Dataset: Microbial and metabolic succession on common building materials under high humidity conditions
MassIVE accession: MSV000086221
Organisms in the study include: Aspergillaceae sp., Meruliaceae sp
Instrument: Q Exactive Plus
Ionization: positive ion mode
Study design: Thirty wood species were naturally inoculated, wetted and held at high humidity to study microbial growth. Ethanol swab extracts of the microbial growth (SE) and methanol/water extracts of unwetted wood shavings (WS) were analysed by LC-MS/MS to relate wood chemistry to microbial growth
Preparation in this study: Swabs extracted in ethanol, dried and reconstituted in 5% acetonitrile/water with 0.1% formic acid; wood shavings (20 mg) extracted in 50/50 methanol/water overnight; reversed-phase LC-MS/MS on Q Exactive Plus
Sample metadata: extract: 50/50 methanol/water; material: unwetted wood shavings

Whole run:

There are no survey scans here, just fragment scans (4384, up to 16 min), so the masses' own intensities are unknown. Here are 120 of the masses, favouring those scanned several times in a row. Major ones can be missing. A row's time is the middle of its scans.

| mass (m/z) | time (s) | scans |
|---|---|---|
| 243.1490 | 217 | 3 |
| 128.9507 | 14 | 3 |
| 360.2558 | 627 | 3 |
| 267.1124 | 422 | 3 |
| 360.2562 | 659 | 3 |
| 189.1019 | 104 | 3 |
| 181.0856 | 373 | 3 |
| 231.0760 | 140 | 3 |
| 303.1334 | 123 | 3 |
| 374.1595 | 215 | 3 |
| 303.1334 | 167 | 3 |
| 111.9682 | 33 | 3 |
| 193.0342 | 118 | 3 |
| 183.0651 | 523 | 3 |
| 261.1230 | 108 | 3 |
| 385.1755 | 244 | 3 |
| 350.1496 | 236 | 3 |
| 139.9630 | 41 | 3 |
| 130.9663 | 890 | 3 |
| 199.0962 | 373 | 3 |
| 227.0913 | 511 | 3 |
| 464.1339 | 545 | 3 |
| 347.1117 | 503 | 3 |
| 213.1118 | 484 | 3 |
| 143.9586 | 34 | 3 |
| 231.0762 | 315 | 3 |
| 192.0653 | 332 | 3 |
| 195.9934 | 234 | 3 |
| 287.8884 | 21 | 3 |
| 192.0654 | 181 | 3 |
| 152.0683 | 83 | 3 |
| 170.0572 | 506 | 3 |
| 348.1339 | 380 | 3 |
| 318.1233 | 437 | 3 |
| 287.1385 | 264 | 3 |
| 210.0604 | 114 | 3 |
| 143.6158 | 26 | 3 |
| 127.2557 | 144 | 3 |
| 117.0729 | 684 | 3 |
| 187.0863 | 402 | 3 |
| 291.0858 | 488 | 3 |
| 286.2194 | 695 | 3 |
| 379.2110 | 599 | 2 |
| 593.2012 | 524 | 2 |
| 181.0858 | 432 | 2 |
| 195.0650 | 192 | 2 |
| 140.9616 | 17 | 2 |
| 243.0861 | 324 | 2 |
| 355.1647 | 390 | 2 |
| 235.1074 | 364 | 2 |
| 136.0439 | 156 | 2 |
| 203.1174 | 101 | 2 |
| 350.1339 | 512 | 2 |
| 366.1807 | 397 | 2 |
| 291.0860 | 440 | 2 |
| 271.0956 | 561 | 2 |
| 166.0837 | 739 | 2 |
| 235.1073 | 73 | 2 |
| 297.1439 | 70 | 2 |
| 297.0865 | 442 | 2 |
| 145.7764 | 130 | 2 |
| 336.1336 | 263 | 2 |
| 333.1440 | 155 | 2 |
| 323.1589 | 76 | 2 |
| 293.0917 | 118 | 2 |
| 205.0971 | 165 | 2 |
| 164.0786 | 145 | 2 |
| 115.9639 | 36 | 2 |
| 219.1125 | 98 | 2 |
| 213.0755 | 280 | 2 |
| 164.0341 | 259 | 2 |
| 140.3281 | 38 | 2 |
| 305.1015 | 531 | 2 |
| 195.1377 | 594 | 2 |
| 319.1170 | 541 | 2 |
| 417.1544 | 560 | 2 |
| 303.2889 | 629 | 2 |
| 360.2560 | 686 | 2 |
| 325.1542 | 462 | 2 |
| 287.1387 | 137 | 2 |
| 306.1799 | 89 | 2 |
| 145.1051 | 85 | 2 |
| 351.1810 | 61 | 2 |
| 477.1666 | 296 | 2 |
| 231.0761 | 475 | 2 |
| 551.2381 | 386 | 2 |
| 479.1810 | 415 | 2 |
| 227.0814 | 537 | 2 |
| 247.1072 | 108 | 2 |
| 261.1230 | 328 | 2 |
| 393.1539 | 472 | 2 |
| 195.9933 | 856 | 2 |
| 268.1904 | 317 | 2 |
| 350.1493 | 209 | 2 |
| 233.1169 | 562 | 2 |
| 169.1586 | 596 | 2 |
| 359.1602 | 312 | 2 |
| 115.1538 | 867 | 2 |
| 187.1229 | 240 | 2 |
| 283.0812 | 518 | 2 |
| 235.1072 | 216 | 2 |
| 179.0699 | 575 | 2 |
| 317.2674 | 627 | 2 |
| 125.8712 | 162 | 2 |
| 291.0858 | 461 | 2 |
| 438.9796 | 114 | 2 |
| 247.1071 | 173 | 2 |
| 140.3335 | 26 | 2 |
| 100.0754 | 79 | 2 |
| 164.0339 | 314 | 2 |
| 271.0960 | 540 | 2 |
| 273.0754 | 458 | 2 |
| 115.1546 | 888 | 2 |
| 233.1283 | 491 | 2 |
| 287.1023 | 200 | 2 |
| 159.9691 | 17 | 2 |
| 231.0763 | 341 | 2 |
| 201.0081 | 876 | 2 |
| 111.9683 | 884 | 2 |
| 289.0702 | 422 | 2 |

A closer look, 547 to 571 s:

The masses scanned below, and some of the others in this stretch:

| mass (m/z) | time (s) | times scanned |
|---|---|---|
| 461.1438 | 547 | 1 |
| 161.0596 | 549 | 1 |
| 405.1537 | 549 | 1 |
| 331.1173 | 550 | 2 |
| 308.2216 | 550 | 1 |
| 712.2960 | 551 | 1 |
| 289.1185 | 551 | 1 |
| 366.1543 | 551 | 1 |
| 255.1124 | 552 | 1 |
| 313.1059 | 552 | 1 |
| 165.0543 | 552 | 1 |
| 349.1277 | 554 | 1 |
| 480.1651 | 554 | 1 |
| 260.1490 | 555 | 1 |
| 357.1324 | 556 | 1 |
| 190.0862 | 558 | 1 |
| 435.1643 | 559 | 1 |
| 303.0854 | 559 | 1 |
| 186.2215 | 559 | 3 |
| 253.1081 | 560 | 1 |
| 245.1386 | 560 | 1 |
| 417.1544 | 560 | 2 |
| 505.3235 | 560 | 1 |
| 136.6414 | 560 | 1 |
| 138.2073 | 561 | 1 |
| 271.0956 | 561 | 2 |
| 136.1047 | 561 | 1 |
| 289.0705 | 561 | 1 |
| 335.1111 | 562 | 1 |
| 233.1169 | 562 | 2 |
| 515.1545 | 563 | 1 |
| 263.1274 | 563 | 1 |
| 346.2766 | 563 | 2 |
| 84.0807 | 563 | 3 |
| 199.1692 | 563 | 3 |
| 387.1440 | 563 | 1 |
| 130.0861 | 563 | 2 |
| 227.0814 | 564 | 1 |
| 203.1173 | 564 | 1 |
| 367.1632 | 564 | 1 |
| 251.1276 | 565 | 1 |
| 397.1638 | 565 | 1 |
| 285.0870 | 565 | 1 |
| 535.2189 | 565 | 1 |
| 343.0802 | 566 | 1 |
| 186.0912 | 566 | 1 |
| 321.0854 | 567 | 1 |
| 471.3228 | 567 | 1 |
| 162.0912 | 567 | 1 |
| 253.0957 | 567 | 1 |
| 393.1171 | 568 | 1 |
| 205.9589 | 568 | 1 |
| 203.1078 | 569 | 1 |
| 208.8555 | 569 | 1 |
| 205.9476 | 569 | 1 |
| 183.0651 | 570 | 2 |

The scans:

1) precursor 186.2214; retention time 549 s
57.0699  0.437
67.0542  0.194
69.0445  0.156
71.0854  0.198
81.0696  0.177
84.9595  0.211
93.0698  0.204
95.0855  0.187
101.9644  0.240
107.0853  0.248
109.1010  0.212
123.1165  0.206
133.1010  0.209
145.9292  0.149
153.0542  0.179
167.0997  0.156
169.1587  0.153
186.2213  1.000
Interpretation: Composition C12H28N+; not identified further. Much of the strong signal is not assigned to this ion.

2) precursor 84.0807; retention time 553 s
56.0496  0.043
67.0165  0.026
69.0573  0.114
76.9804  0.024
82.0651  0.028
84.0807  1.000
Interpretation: Ion C5H10N+, likely [M+H]+ of C5H9N; structure open. Confidence 0.89.
Peak formulas, by exact mass: 56.0496 C3H6N+ loss of C2H4 | 84.0807 C5H10N+ (precursor)
Structure candidates for C5H9N [M+H]+, most likely first: 2-ethenyl-3-methylaziridine, C=CC1NC1C (0.26) | N-ethynyl-N-methylethanamine, C#CN(C)CC (0.18) | N,N-dimethylcyclopropen-1-amine, CN(C)C1=CC1 (0.06) | 2-methyl-1-pyrroline, CC1=NCCC1 (0.04) | something else (0.46)

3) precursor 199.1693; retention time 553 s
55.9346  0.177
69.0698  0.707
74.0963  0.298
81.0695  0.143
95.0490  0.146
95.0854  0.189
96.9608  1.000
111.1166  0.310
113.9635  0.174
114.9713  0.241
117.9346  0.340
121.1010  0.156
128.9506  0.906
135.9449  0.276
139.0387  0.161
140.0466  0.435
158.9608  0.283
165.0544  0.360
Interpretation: Ion C12H23O2+, likely [M+H]+ of C12H22O2; structure open. Much of the strong signal is not assigned to this ion.

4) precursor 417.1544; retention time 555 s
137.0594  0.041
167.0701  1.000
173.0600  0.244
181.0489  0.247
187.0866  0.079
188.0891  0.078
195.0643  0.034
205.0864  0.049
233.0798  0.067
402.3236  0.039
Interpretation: Composition C22H25O8+; not identified further. Confidence 0.99.
Peak formulas, by exact mass: 137.0594 C8H9O2+ | 167.0701 C9H11O3+ | 173.0600 C11H9O2+ | 181.0489 C9H9O4+ | 205.0864 C12H13O3+ | 233.0798 C13H13O4+ loss of C9H12O4
Structure candidates for C22H26O9 [M+H-H2O]+, most likely first: Ciwujiatone, COc1cc(C(=O)C2COC(c3cc(OC)c(O)c(OC)c3)C2CO)cc(OC)c1O (0.34) | something else (0.66)

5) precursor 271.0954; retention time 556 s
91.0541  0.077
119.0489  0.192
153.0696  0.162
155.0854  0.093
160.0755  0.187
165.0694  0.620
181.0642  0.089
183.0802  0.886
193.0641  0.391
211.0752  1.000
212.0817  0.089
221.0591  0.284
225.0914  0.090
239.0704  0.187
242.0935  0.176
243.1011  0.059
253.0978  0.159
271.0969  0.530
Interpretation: Ion C16H15O4+, likely [M+H]+ of C16H14O4; structure open. Confidence 0.92.
Peak formulas, by exact mass: 91.0541 C7H7+ loss of C9H8O4 | 119.0489 C8H7O+ loss of C8H8O3 | 153.0696 C12H9+ loss of C4H6O4 | 155.0854 C12H11+ loss of C4H4O4 | 165.0694 C13H9+ loss of C3H6O4 | 181.0642 C13H9O+ loss of C3H6O3 | 183.0802 C13H11O+ loss of C3H4O3 | 193.0641 C14H9O+ loss of C2H6O3 | 211.0752 C14H11O2+ loss of C2H4O2 | 221.0591 C15H9O2+ | 225.0914 C15H13O2+ loss of CH2O2 | 239.0704 C15H11O3+ loss of CH4O | 242.0935 C15H14O3+• | 243.1011 C15H15O3+ loss of CO | 271.0969 C16H15O4+ (precursor)
Structure candidates for C16H14O4 [M+H]+, most likely first: COc1cc(C=Cc2ccc(O)c(C=O)c2)ccc1O (0.12) | COc1cc(C=Cc2ccc(O)cc2)cc(C=O)c1O (in silico) (0.05) | something else (0.83)

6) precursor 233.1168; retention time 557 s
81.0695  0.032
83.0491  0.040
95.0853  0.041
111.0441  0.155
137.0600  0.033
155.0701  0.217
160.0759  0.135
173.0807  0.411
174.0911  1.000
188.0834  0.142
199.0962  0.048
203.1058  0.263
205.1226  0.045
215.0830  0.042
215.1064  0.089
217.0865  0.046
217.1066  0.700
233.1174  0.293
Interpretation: Ion formula probably C14H17O3+. Much of the strong signal is not assigned to this ion.

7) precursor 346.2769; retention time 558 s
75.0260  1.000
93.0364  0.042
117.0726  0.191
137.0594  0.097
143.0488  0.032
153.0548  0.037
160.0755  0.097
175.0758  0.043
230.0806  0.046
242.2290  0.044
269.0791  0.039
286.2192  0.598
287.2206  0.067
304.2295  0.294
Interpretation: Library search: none. Candidate ion formulas, none certain: C19H40NO2S+, score 0.32. Losses from the precursor: C3H6 to 304.2295.

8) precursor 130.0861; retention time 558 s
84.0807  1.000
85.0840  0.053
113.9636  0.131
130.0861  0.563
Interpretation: Ion C6H12NO2+, likely [M+H]+ of C6H11NO2; structure open. Confidence 0.94.
Peak formulas, by exact mass: 84.0807 C5H10N+ loss of CH2O2 | 130.0861 C6H12NO2+ (precursor)

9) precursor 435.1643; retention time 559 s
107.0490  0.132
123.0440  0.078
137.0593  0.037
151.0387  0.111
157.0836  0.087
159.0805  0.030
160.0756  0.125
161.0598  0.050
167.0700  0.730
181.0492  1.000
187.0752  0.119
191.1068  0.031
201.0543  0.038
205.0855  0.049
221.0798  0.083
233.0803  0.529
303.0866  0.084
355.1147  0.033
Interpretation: [M+H]+ of C22H26O9; best candidate, uncertain: Ciwujiatone, COc1cc(C(=O)C2COC(c3cc(OC)c(O)c(OC)c3)C2CO)cc(OC)c1O. Confidence 0.61.
Peak formulas, by exact mass: 107.0490 C7H7O+ | 123.0440 C7H7O2+ | 151.0387 C8H7O3+ | 161.0598 C10H9O2+ | 167.0700 C9H11O3+ | 181.0492 C9H9O4+ | 187.0752 C12H11O2+ | 205.0855 C12H13O3+ | 221.0798 C12H13O4+ | 233.0803 C13H13O4+ | 303.0866 C16H15O6+ loss of C6H12O3
Structure candidates for C22H26O9 [M+H]+, most likely first: Ciwujiatone, COc1cc(C(=O)C2COC(c3cc(OC)c(O)c(OC)c3)C2CO)cc(OC)c1O (0.61) | something else (0.39)

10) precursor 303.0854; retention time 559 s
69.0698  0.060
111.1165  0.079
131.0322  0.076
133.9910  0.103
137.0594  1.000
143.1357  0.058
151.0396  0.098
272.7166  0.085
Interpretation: Ion formula probably C16H15O6+. Confidence 0.87.
Peak formulas, by exact mass: 69.0698 C5H9+ | 137.0594 C8H9O2+ loss of C8H6O4 | 151.0396 C8H7O3+ loss of C8H8O3
Structure candidates for C16H14O6 [M+H]+, most likely first: ferreirin, COc1ccc(C2COc3cc(O)cc(O)c3C2=O)c(O)c1 (0.16) | 2,3',6-Trihydroxy-4'-methoxybenzylcoumaranone, COc1ccc(CC2(O)Oc3cc(O)ccc3C2=O)cc1O (0.06) | secundiflorol H, COc1ccc(C2COc3cc(O)cc(O)c3C2=O)cc1O (0.03) | something else (0.75)

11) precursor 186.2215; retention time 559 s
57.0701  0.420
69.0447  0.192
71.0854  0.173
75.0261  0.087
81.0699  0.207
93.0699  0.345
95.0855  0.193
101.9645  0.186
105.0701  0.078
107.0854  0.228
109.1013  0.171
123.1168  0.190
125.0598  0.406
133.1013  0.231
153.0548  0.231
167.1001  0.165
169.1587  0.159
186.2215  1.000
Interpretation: Composition C12H28N+; not identified further.

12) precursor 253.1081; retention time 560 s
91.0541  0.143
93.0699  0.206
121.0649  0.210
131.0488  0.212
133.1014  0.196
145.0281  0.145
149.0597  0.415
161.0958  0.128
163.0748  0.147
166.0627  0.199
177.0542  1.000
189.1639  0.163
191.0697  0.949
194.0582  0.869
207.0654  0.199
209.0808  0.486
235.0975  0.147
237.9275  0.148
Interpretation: Ion C13H17O5+, likely [M+H]+ of C13H16O5; structure open. Confidence 0.79.
Peak formulas, by exact mass: 91.0541 C7H7+ loss of C6H10O5 | 93.0699 C7H9+ loss of C6H8O5 | 121.0649 C8H9O+ loss of C5H8O4 | 131.0488 C9H7O+ loss of C4H10O4 | 133.1014 C10H13+ loss of C3H4O5 | 149.0597 C9H9O2+ loss of C4H8O3 | 161.0958 C11H13O+ loss of C2H4O4 | 163.0748 C10H11O2+ loss of C3H6O3 | 166.0627 C9H10O3+• | 177.0542 C10H9O3+ loss of C3H8O2 | 191.0697 C11H11O3+ loss of C2H6O2 | 207.0654 C11H11O4+ loss of C2H6O | 209.0808 C11H13O4+ loss of C2H4O
Structure candidates for C13H16O5 [M+H]+, most likely first: COc1cc(C=CC=O)cc(OC)c1OCCO (in silico) (0.12) | something else (0.88)

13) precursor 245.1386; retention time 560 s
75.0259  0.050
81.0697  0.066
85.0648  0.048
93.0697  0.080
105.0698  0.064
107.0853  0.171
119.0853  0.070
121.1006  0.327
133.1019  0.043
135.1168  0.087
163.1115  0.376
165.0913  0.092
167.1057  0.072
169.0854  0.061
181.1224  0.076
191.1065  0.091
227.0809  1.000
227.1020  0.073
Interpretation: Ion formula probably C12H21O5+. A better scan would help confirm this.

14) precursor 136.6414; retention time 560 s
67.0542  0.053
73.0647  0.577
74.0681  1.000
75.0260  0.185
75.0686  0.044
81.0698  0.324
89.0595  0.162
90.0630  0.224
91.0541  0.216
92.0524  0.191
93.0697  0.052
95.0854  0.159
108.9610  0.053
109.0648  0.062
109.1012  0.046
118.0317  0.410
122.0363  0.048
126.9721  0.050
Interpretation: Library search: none. No formula scored well.

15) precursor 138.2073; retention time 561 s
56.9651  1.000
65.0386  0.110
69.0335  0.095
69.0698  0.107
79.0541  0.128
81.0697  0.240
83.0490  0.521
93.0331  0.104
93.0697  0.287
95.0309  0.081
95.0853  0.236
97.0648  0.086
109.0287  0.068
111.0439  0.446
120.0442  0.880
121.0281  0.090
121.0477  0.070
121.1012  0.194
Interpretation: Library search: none. No formula scored well.

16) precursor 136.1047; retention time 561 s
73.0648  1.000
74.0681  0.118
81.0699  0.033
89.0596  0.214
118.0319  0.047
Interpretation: [M+H]+ of C6H14O3, probably 2-(2-Ethoxyethoxy)ethanol, CCOCCOCCO. The selected precursor is its M+1 isotope peak. Confidence 0.76.

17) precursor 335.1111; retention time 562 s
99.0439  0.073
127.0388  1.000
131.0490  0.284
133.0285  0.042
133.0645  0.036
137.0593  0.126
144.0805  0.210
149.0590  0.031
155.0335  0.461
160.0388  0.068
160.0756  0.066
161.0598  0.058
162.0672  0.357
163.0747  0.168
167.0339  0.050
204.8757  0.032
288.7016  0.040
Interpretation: Ion C17H19O7+, likely [M+H]+ of C17H18O7; structure open. A better scan would help confirm this. Confidence 0.81.
Peak formulas, by exact mass: 99.0439 C5H7O2+ | 127.0388 C6H7O3+ | 131.0490 C9H7O+ | 133.0285 C8H5O2+ | 137.0593 C8H9O2+ loss of C9H10O5 | 155.0335 C7H7O4+ loss of C10H12O3 | 161.0598 C10H9O2+ loss of C7H10O5 | 162.0672 C10H10O2+• | 163.0747 C10H11O2+ loss of C7H8O5 | 167.0339 C8H7O4+ loss of C9H12O3

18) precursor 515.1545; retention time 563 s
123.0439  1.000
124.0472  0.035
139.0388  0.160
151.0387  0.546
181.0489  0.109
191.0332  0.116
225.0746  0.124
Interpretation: Ion formula probably C26H27O11+. Confidence 0.83.
Peak formulas, by exact mass: 123.0439 C7H7O2+ | 139.0388 C7H7O3+ | 151.0387 C8H7O3+ | 181.0489 C9H9O4+ | 191.0332 C10H7O4+ | 225.0746 C11H13O5+

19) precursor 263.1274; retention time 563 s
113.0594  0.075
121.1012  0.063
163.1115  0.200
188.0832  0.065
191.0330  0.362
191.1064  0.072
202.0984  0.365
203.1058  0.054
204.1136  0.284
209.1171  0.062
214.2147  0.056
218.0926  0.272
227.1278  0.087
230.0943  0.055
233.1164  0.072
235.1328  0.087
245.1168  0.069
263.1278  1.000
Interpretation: Composition C15H19O4+; not identified further. Confidence 0.99.
Peak formulas, by exact mass: 113.0594 C6H9O2+ loss of C9H10O2 | 121.1012 C9H13+ loss of C6H6O4 | 163.1115 C11H15O+ loss of C4H4O3 | 188.0832 C12H12O2+• | 191.0330 C10H7O4+ loss of C5H12 | 191.1064 C12H15O2+ loss of C3H4O2 | 202.0984 C13H14O2+• | 203.1058 C13H15O2+ loss of C2H4O2 | 204.1136 C13H16O2+• | 209.1171 C12H17O3+ loss of C3H2O | 218.0926 C13H14O3+• | 230.0943 C14H14O3+• | 233.1164 C14H17O3+ loss of CH2O | 235.1328 C14H19O3+ loss of CO | 245.1168 C15H17O3+ loss of H2O | 263.1278 C15H19O4+ (precursor)

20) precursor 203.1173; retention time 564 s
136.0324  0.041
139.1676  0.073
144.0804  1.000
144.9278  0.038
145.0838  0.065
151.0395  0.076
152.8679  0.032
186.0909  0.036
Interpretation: [M+H]+ of C12H14N2O; best candidate, uncertain: N-Acetyltryptamine, CC(=O)NCCc1c[nH]c2ccccc12. Confidence 0.70. Likely class: Indoles and derivatives.
Peak formulas, by exact mass: 144.0804 C10H10N+ loss of C2H5NO
Structure candidates for C12H14N2O [M+H]+, most likely first: N-Acetyltryptamine, CC(=O)NCCc1c[nH]c2ccccc12 (0.70) | something else (0.30)

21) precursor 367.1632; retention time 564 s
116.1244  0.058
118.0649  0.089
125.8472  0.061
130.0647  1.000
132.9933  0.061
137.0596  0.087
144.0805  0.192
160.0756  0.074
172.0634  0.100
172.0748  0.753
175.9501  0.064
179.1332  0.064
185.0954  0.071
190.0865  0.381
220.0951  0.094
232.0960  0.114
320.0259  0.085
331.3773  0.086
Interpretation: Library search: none. No formula scored well. Low-mass fragments fit 144.0805 C10H10N+, 130.0647 C9H8N+, 118.0649 C8H8N+. Commonly read as 130.0647 (indole methylene), though other structures fit.

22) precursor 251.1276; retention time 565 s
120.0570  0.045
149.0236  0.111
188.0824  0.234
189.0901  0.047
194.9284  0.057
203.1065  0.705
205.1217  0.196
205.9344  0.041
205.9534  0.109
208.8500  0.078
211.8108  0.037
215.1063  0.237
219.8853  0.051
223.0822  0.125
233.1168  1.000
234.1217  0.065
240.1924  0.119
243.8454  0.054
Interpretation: Ion C14H19O4+, likely [M+H]+ of C14H18O4; structure open. Confidence 0.78.
Peak formulas, by exact mass: 149.0236 C8H5O3+ loss of C6H14O | 188.0824 C12H12O2+• | 189.0901 C12H13O2+ loss of C2H6O2 | 203.1065 C13H15O2+ loss of CH4O2 | 205.1217 C13H17O2+ loss of CH2O2 | 215.1063 C14H15O2+ loss of 2 H2O | 233.1168 C14H17O3+ loss of H2O

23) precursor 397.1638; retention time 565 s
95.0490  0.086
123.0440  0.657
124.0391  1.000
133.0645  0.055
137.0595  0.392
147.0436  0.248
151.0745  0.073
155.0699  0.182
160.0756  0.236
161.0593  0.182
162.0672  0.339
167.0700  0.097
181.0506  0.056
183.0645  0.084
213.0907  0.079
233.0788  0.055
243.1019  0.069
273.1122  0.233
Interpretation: Ion formula probably C23H25O6+. A better scan would help confirm this. Confidence 0.79.
Peak formulas, by exact mass: 95.0490 C6H7O+ | 123.0440 C7H7O2+ | 133.0645 C9H9O+ | 137.0595 C8H9O2+ | 147.0436 C9H7O2+ | 151.0745 C9H11O2+ | 155.0699 C8H11O3+ | 161.0593 C10H9O2+ | 162.0672 C10H10O2+• | 167.0700 C9H11O3+ | 183.0645 C9H11O4+ | 213.0907 C14H13O2+ loss of C9H12O4 | 243.1019 C15H15O3+ loss of C8H10O3 | 273.1122 C16H17O4+ loss of C7H8O2

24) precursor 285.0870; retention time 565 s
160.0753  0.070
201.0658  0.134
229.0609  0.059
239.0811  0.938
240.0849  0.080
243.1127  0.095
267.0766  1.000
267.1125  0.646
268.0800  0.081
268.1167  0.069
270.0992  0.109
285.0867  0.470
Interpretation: Ion C15H13N2O4+, likely [M+H]+ of C15H12N2O4; structure open. Confidence 0.79.
Peak formulas, by exact mass: 160.0753 C10H10NO+ loss of C5H3NO3 | 201.0658 C11H9N2O2+ loss of C4H4O2 | 229.0609 C12H9N2O3+ loss of C3H4O | 239.0811 C14H11N2O2+ loss of CH2O2 | 267.0766 C15H11N2O3+ loss of H2O | 285.0867 C15H13N2O4+ (precursor)

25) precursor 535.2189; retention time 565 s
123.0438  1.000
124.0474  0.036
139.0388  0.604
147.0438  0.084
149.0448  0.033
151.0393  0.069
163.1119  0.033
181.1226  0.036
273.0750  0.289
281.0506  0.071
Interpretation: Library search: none. No formula scored well. Low-mass fragments fit 139.0388 C7H7O3+, 123.0438 C7H7O2+.

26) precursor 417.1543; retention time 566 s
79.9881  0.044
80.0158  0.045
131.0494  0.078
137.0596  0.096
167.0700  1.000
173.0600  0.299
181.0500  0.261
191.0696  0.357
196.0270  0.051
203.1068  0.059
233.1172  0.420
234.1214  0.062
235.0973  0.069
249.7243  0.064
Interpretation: Elutes with scan 9, and together they fit one molecule, C22H26O9, as [M+H]+ there and [M+H-H2O]+ here. That would make the ion C22H25O8+.
Peak formulas, by exact mass: 131.0494 C9H7O+ | 137.0596 C8H9O2+ | 167.0700 C9H11O3+ | 173.0600 C11H9O2+ | 181.0500 C9H9O4+ | 191.0696 C11H11O3+ | 203.1068 C13H15O2+ | 233.1172 C14H17O3+ loss of C8H8O5 | 235.0973 C13H15O4+ loss of C9H10O4

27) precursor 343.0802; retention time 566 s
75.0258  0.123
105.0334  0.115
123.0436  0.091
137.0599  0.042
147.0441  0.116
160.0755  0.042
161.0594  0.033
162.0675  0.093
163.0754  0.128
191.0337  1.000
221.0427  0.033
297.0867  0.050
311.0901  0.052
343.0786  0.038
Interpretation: Ion C18H15O7+, likely [M+H]+ of C18H14O7; structure open. Confidence 0.96.
Peak formulas, by exact mass: 105.0334 C7H5O+ | 123.0436 C7H7O2+ | 137.0599 C8H9O2+ | 147.0441 C9H7O2+ loss of C9H8O5 | 163.0754 C10H11O2+ loss of C8H4O5 | 191.0337 C10H7O4+ loss of C8H8O3 | 343.0786 C18H15O7+ (precursor)
Structure candidates for C18H14O7 [M+H]+, most likely first: O=c1ccc2c(O)cc3c(c2o1)CC(O)C(c1ccc(O)c(O)c1)O3 (0.10) | Phyllocoumarin, O=c1ccc2c3c(c(O)cc2o1)CC(O)C(c1ccc(O)c(O)c1)O3 (0.05) | O=c1ccoc2cc(O)c3c(c12)OC(c1ccc(O)c(O)c1)C(O)C3 (0.04) | something else (0.81)

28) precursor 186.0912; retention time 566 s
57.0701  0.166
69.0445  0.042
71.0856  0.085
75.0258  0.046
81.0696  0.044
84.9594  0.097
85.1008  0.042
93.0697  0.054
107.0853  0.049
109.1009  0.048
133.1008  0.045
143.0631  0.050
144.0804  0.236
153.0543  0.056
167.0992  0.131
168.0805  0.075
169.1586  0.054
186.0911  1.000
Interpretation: Elutes with scan 20, and together they fit one molecule, C12H14N2O, as [M+H]+ there and [M+H-NH3]+ here. That would make the ion C12H12NO+.

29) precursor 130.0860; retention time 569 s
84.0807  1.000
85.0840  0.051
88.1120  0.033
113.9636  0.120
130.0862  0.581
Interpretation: Ion C6H12NO2+, likely [M+H]+ of C6H11NO2; structure open. Confidence 0.94.
Peak formulas, by exact mass: 84.0807 C5H10N+ loss of CH2O2 | 130.0862 C6H12NO2+ (precursor)

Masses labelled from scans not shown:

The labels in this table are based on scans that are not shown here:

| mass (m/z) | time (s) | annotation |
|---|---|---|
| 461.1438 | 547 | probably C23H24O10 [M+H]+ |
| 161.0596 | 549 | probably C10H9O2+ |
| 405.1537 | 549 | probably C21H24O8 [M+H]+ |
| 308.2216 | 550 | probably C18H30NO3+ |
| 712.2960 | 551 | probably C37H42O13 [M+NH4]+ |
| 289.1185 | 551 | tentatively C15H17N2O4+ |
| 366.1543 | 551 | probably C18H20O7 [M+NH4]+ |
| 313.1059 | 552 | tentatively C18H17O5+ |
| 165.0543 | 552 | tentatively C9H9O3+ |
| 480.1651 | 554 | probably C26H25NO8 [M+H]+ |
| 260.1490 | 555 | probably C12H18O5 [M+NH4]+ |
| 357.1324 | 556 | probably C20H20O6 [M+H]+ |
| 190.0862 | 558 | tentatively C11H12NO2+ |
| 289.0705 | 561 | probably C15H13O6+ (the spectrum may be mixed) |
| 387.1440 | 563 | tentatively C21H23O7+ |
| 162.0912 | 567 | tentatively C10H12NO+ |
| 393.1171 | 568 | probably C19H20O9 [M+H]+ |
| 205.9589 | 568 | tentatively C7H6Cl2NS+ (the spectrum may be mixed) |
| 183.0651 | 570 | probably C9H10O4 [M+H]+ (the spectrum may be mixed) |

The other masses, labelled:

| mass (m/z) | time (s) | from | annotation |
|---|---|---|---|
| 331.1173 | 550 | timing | probably [M+H-H2O]+ of the molecule that gives 366.1543 (C18H20O7) |
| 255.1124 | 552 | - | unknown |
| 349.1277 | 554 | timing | probably [M+H]+ of the molecule that gives 366.1543 (C18H20O7) |
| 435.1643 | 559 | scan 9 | tentatively Ciwujiatone, C22H26O9 [M+H]+ |
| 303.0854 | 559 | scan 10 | tentatively C16H15O6+ |
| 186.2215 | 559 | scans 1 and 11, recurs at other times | probably C12H28N+ (the spectrum may be mixed) (perhaps background, or a peak's tail) |
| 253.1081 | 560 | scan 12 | probably C13H16O5 [M+H]+ |
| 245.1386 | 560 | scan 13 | tentatively C12H21O5+ |
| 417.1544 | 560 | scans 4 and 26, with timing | probably [M+H-H2O]+ of the molecule that gives 435.1643 (tentatively Ciwujiatone) |
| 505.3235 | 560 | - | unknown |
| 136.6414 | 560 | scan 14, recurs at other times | unknown (perhaps background, or a peak's tail) |
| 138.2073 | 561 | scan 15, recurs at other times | unknown (perhaps background, or a peak's tail) |
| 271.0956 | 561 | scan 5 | probably C16H14O4 [M+H]+ |
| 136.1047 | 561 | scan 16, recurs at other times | perhaps an isotope peak of C6H15O3+ (perhaps background, or a peak's tail) |
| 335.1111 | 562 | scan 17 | probably C17H18O7 [M+H]+ |
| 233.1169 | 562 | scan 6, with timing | probably [M+H-H2O]+ of the molecule that gives 251.1276 (C14H18O4) |
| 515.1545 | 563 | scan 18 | tentatively C26H27O11+ |
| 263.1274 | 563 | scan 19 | C15H19O4+ |
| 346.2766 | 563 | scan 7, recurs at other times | unknown (perhaps background, or a peak's tail) |
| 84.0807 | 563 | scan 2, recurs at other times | probably C5H9N [M+H]+ (perhaps background, or a peak's tail) |
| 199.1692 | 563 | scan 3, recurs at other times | probably C12H22O2 [M+H]+ (the spectrum may be mixed) (perhaps background, or a peak's tail) |
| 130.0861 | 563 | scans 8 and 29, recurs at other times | probably C6H11NO2 [M+H]+ (perhaps background, or a peak's tail) |
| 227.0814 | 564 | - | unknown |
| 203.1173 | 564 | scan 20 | tentatively N-Acetyltryptamine, C12H14N2O [M+H]+ |
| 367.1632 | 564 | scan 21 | unknown |
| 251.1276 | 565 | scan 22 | probably C14H18O4 [M+H]+ |
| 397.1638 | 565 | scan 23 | tentatively C23H25O6+ |
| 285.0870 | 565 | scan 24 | probably C15H12N2O4 [M+H]+ |
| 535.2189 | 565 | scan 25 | unknown |
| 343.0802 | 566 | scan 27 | probably C18H14O7 [M+H]+ |
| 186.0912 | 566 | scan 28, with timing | probably [M+H-NH3]+ of the molecule that gives 203.1173 (tentatively N-Acetyltryptamine) |
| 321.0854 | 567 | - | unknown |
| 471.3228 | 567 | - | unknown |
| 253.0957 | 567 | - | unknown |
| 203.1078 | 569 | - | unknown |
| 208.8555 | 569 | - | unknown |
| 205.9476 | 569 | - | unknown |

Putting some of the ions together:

- At 551 s, 3 masses probably come from one molecule, C18H20O7: 366.1543 [M+NH4]+, 349.1277 [M+H]+ and 331.1173 [M+H-H2O]+.
- At 559 s, 2 masses probably come from one molecule, tentatively Ciwujiatone (C22H26O9): 435.1643 [M+H]+ and 417.1544 [M+H-H2O]+.
- At 564 s, 2 masses probably come from one molecule, tentatively N-Acetyltryptamine (C12H14N2O): 203.1173 [M+H]+ and 186.0912 [M+H-NH3]+.
- At 565 s, 2 masses probably come from one molecule, C14H18O4: 251.1276 [M+H]+ and 233.1169 [M+H-H2O]+.